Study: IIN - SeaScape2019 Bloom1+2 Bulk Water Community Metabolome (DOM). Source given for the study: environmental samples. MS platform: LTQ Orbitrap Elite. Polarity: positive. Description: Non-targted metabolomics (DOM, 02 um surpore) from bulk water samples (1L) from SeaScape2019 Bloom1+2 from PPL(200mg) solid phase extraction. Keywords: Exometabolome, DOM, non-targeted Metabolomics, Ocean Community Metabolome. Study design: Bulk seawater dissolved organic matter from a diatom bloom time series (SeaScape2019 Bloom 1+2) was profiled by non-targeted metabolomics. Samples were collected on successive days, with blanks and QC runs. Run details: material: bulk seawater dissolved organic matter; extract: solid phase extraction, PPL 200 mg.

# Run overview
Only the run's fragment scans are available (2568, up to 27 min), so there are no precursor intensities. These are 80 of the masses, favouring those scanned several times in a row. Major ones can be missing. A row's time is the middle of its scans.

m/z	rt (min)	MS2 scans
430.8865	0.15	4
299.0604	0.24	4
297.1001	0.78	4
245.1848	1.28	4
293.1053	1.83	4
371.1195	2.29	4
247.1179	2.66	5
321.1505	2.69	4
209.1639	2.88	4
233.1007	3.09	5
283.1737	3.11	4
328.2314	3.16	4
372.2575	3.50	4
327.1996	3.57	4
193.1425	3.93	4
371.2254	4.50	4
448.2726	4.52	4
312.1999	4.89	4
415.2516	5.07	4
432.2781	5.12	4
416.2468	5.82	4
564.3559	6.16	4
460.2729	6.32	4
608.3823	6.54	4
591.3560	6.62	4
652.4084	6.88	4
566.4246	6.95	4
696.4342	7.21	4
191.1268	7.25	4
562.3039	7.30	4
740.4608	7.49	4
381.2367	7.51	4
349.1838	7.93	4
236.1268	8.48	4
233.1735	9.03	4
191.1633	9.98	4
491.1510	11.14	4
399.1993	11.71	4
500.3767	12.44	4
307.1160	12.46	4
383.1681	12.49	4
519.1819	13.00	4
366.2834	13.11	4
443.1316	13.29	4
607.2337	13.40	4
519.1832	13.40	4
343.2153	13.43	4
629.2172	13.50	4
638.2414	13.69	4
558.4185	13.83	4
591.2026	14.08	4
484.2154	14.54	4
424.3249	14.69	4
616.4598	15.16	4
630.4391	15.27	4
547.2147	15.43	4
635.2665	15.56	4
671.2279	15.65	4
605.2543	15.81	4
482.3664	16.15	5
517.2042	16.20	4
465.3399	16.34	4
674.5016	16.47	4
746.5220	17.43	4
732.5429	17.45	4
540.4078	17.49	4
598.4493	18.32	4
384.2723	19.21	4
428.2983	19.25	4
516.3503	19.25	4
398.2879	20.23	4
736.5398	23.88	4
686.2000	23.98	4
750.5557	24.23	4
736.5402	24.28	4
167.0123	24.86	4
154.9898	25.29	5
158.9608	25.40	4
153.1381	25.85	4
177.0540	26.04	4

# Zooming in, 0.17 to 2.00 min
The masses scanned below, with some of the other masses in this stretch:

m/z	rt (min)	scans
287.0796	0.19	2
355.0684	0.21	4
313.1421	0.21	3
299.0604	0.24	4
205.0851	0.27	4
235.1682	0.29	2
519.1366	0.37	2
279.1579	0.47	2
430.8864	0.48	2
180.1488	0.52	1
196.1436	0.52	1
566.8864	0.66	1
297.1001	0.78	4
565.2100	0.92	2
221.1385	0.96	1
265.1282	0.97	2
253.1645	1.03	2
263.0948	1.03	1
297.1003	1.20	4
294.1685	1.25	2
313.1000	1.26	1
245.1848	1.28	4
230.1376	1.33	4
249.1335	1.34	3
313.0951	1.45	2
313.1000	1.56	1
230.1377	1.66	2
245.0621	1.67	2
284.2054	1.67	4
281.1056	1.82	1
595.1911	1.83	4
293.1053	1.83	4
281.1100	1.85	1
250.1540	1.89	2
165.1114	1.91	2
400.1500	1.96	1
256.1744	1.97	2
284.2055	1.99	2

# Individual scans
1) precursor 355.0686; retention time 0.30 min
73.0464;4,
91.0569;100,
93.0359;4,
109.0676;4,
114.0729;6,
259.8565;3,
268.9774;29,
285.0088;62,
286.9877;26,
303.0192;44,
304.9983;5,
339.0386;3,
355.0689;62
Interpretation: Likely siloxane background ion. A better scan would help confirm this. Confidence 0.93.

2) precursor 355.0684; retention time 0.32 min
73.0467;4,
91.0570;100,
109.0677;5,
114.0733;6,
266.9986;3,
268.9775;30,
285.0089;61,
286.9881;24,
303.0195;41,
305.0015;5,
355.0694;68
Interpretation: Likely siloxane background ion. A better scan would help confirm this. Confidence 0.93.

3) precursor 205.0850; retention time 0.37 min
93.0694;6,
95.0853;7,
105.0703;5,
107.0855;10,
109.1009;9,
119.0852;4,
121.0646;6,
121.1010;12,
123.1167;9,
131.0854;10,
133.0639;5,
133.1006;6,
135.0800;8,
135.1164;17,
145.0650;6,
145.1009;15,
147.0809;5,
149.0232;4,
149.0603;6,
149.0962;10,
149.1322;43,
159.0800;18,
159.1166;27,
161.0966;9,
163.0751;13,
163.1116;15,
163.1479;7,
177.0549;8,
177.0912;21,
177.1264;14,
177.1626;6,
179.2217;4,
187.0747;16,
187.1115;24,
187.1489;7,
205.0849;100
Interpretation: The ion is C12H13O3+. A better scan would help confirm this. Confidence 0.97.
Fragment ions:
- 205.0849 C12H13O3+ (precursor)
- 187.0747 C12H11O2+ (loss of H2O)
- 177.0912 C11H13O2+ (loss of CO)
- 177.0549 C10H9O3+ (loss of C2H4)
- 163.0751 C10H11O2+ (loss of C2H2O)
- 161.0966 C11H13O+ (loss of CO2)
- 159.0800 C11H11O+ (loss of CH2O2)
- 149.0962 C10H13O+ (loss of C2O2)
- 149.0232 C8H5O3+ (loss of C4H8)
- 147.0809 C10H11O+ (loss of C2H2O2)
- 145.0650 C10H9O+ (loss of C2H4O2)
- 135.0800 C9H11O+ (loss of C3H2O2)
- 133.1006 C10H13+ (loss of C2O3)
- 133.0639 C9H9O+ (loss of C3H4O2)
- 131.0854 C10H11+ (loss of C2H2O3)
- 121.1010 C9H13+ (loss of C3O3)
- 121.0646 C8H9O+ (loss of C4H4O2)
- 119.0852 C9H11+ (loss of C3H2O3)
- 107.0855 C8H11+ (loss of C4H2O3)
- 105.0703 C8H9+ (loss of C4H4O3)
- 93.0694 C7H9+ (loss of C5H4O3)

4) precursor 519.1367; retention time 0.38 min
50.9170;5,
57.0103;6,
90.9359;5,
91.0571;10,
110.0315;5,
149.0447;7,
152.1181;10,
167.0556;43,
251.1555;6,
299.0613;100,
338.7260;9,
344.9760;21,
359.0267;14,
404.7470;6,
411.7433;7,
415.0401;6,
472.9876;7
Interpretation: Likely siloxane background ion. Confidence 0.95.

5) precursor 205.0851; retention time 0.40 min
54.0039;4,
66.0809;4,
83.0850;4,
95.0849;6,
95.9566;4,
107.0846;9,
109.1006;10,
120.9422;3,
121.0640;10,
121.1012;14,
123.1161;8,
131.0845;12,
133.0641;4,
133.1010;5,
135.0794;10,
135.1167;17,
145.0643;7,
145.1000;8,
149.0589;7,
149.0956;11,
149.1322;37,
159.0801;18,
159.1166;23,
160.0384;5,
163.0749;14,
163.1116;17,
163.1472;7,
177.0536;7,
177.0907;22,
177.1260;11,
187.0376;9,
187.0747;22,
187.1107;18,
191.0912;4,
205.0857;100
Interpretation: The ion is C12H13O3+. Confidence 0.91.
Fragment ions:
- 205.0857 C12H13O3+ (precursor)
- 187.0747 C12H11O2+ (loss of H2O)
- 177.0907 C11H13O2+ (loss of CO)
- 177.0536 C10H9O3+ (loss of C2H4)
- 163.0749 C10H11O2+ (loss of C2H2O)
- 159.0801 C11H11O+ (loss of CH2O2)
- 149.0956 C10H13O+ (loss of C2O2)
- 149.0589 C9H9O2+ (loss of C3H4O)
- 145.0643 C10H9O+ (loss of C2H4O2)
- 135.0794 C9H11O+ (loss of C3H2O2)
- 133.1010 C10H13+ (loss of C2O3)
- 133.0641 C9H9O+ (loss of C3H4O2)
- 131.0845 C10H11+ (loss of C2H2O3)
- 121.1012 C9H13+ (loss of C3O3)
- 121.0640 C8H9O+ (loss of C4H4O2)
- 107.0846 C8H11+ (loss of C4H2O3)

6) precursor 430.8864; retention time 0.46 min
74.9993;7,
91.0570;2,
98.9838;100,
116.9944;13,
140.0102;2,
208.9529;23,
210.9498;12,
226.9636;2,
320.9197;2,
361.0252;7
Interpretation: Likely inorganic or metal-containing ion. Confidence 0.80.

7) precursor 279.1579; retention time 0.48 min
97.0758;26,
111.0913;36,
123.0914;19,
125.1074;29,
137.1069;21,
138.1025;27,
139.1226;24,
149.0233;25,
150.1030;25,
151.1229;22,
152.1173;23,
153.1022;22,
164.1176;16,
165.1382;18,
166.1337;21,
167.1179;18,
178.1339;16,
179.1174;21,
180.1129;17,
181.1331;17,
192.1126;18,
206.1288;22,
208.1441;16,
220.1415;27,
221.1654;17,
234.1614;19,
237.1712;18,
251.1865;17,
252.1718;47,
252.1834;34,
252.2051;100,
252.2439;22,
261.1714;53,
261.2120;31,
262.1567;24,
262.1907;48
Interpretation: The ion is C16H23O4+. A better scan would help confirm this.

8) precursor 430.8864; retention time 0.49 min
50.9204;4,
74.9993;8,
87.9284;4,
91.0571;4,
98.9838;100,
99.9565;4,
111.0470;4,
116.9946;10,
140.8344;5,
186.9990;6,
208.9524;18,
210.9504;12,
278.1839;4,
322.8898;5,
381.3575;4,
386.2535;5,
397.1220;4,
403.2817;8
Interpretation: Likely inorganic or metal-containing ion. Confidence 0.80.

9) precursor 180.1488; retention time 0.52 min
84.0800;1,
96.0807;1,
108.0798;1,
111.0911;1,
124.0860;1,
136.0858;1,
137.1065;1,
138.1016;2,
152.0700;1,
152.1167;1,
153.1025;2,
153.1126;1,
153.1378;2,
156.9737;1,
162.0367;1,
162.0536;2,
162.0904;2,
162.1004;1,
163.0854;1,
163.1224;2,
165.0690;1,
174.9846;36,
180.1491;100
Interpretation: Ion formula probably C10H18N3+. The call may need more than this one scan.

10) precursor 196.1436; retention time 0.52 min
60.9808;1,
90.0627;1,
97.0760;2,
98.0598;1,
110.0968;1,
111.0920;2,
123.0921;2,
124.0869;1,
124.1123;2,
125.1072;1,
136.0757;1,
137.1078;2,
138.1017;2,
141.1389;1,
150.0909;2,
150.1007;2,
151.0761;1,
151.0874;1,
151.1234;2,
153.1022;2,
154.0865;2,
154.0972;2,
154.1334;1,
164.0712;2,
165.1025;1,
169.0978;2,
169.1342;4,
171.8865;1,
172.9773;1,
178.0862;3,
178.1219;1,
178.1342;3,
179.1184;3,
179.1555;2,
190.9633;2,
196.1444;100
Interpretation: Ion formula probably C10H18N3O+.

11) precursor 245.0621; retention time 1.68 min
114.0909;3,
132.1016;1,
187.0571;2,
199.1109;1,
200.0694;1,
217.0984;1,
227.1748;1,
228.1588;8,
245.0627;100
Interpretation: Formula: undetermined. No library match.

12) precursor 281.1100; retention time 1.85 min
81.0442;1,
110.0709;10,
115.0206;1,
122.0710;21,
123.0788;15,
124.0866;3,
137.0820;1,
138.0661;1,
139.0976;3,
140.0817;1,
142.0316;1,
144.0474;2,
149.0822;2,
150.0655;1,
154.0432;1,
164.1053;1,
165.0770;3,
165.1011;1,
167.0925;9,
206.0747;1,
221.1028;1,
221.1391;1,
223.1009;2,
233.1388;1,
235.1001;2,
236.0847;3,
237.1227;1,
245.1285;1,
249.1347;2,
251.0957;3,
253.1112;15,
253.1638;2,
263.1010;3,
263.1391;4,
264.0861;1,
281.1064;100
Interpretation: Precursor loses H2O to 263.1010. Low-mass fragments fit 139.0976 C6H11N4+, 137.0820 C6H9N4+, 124.0866 C6H10N3+, 122.0710 C6H8N3+, 110.0709 C5H8N3+. Formula: undetermined. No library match.

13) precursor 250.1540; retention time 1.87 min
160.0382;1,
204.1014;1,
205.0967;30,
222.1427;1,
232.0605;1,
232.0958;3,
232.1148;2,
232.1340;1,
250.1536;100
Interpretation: Precursor loses C2H7N to 205.0967. Ranked ion formulas (unconfirmed): C13H20N3O2+ 0.19. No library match.

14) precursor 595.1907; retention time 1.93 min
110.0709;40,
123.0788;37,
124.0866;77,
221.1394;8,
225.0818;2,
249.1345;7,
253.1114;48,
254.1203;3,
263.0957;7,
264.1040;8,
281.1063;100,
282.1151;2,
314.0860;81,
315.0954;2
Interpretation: Low-mass fragments fit 124.0866 C6H10N3+, 110.0709 C5H8N3+. Formula: undetermined. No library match.

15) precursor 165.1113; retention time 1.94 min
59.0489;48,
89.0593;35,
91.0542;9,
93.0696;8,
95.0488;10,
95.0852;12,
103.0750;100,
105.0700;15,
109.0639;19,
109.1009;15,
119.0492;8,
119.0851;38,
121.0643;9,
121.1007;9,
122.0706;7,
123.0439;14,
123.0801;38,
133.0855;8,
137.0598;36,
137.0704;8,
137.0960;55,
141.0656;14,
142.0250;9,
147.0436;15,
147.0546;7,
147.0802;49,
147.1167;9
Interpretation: [M+H]+ of C7H16O4; best candidate, uncertain: Triethylene glycol monomethyl ether, COCCOCCOCCO.

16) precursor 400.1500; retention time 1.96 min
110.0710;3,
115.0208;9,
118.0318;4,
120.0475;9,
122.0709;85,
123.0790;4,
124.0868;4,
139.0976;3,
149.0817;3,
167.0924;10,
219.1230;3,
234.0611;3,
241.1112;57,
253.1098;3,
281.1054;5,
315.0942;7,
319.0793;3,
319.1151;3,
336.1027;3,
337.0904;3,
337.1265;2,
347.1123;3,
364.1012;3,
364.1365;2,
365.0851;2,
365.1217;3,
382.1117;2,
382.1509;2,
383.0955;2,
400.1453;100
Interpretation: Low-mass fragments fit 167.0924 C7H11N4O+, 124.0868 C6H10N3+, 122.0709 C6H8N3+. Formula: undetermined. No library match.

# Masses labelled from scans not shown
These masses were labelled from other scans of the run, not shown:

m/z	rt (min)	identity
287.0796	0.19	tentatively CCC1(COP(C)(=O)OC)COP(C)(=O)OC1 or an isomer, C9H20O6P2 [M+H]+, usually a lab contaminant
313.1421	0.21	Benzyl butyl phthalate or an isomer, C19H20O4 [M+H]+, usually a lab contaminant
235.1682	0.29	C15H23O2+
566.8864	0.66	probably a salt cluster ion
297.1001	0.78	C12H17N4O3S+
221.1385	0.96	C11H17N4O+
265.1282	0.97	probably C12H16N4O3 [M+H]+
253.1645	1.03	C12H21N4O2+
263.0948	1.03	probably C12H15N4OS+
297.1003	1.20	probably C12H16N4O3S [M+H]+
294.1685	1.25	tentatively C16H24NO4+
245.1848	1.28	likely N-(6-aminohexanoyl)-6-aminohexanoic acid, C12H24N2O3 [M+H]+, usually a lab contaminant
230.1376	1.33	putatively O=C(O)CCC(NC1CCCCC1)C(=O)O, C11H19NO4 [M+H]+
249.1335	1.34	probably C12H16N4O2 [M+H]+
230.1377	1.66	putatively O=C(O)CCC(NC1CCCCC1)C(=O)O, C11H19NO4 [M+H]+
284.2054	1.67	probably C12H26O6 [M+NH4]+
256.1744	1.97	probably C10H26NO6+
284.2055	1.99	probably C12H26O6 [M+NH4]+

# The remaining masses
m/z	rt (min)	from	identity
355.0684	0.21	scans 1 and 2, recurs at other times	probably a siloxane background ion (perhaps background, or a peak's tail)
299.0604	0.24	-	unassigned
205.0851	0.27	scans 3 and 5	probably C12H13O3+
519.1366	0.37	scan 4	probably a siloxane background ion
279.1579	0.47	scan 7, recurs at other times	probably C16H23O4+ (perhaps background, or a peak's tail)
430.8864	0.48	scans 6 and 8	probably an inorganic or metal-containing ion
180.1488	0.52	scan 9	tentatively C10H18N3+
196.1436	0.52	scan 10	tentatively C10H18N3O+
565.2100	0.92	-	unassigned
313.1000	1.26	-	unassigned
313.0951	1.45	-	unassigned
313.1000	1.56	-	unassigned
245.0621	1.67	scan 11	unassigned
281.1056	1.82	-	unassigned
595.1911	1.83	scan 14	unassigned
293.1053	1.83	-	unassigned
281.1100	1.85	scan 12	unassigned
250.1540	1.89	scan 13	unassigned
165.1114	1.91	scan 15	tentatively Triethylene glycol monomethyl ether, C7H16O4 [M+H]+, usually a lab contaminant
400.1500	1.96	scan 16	unassigned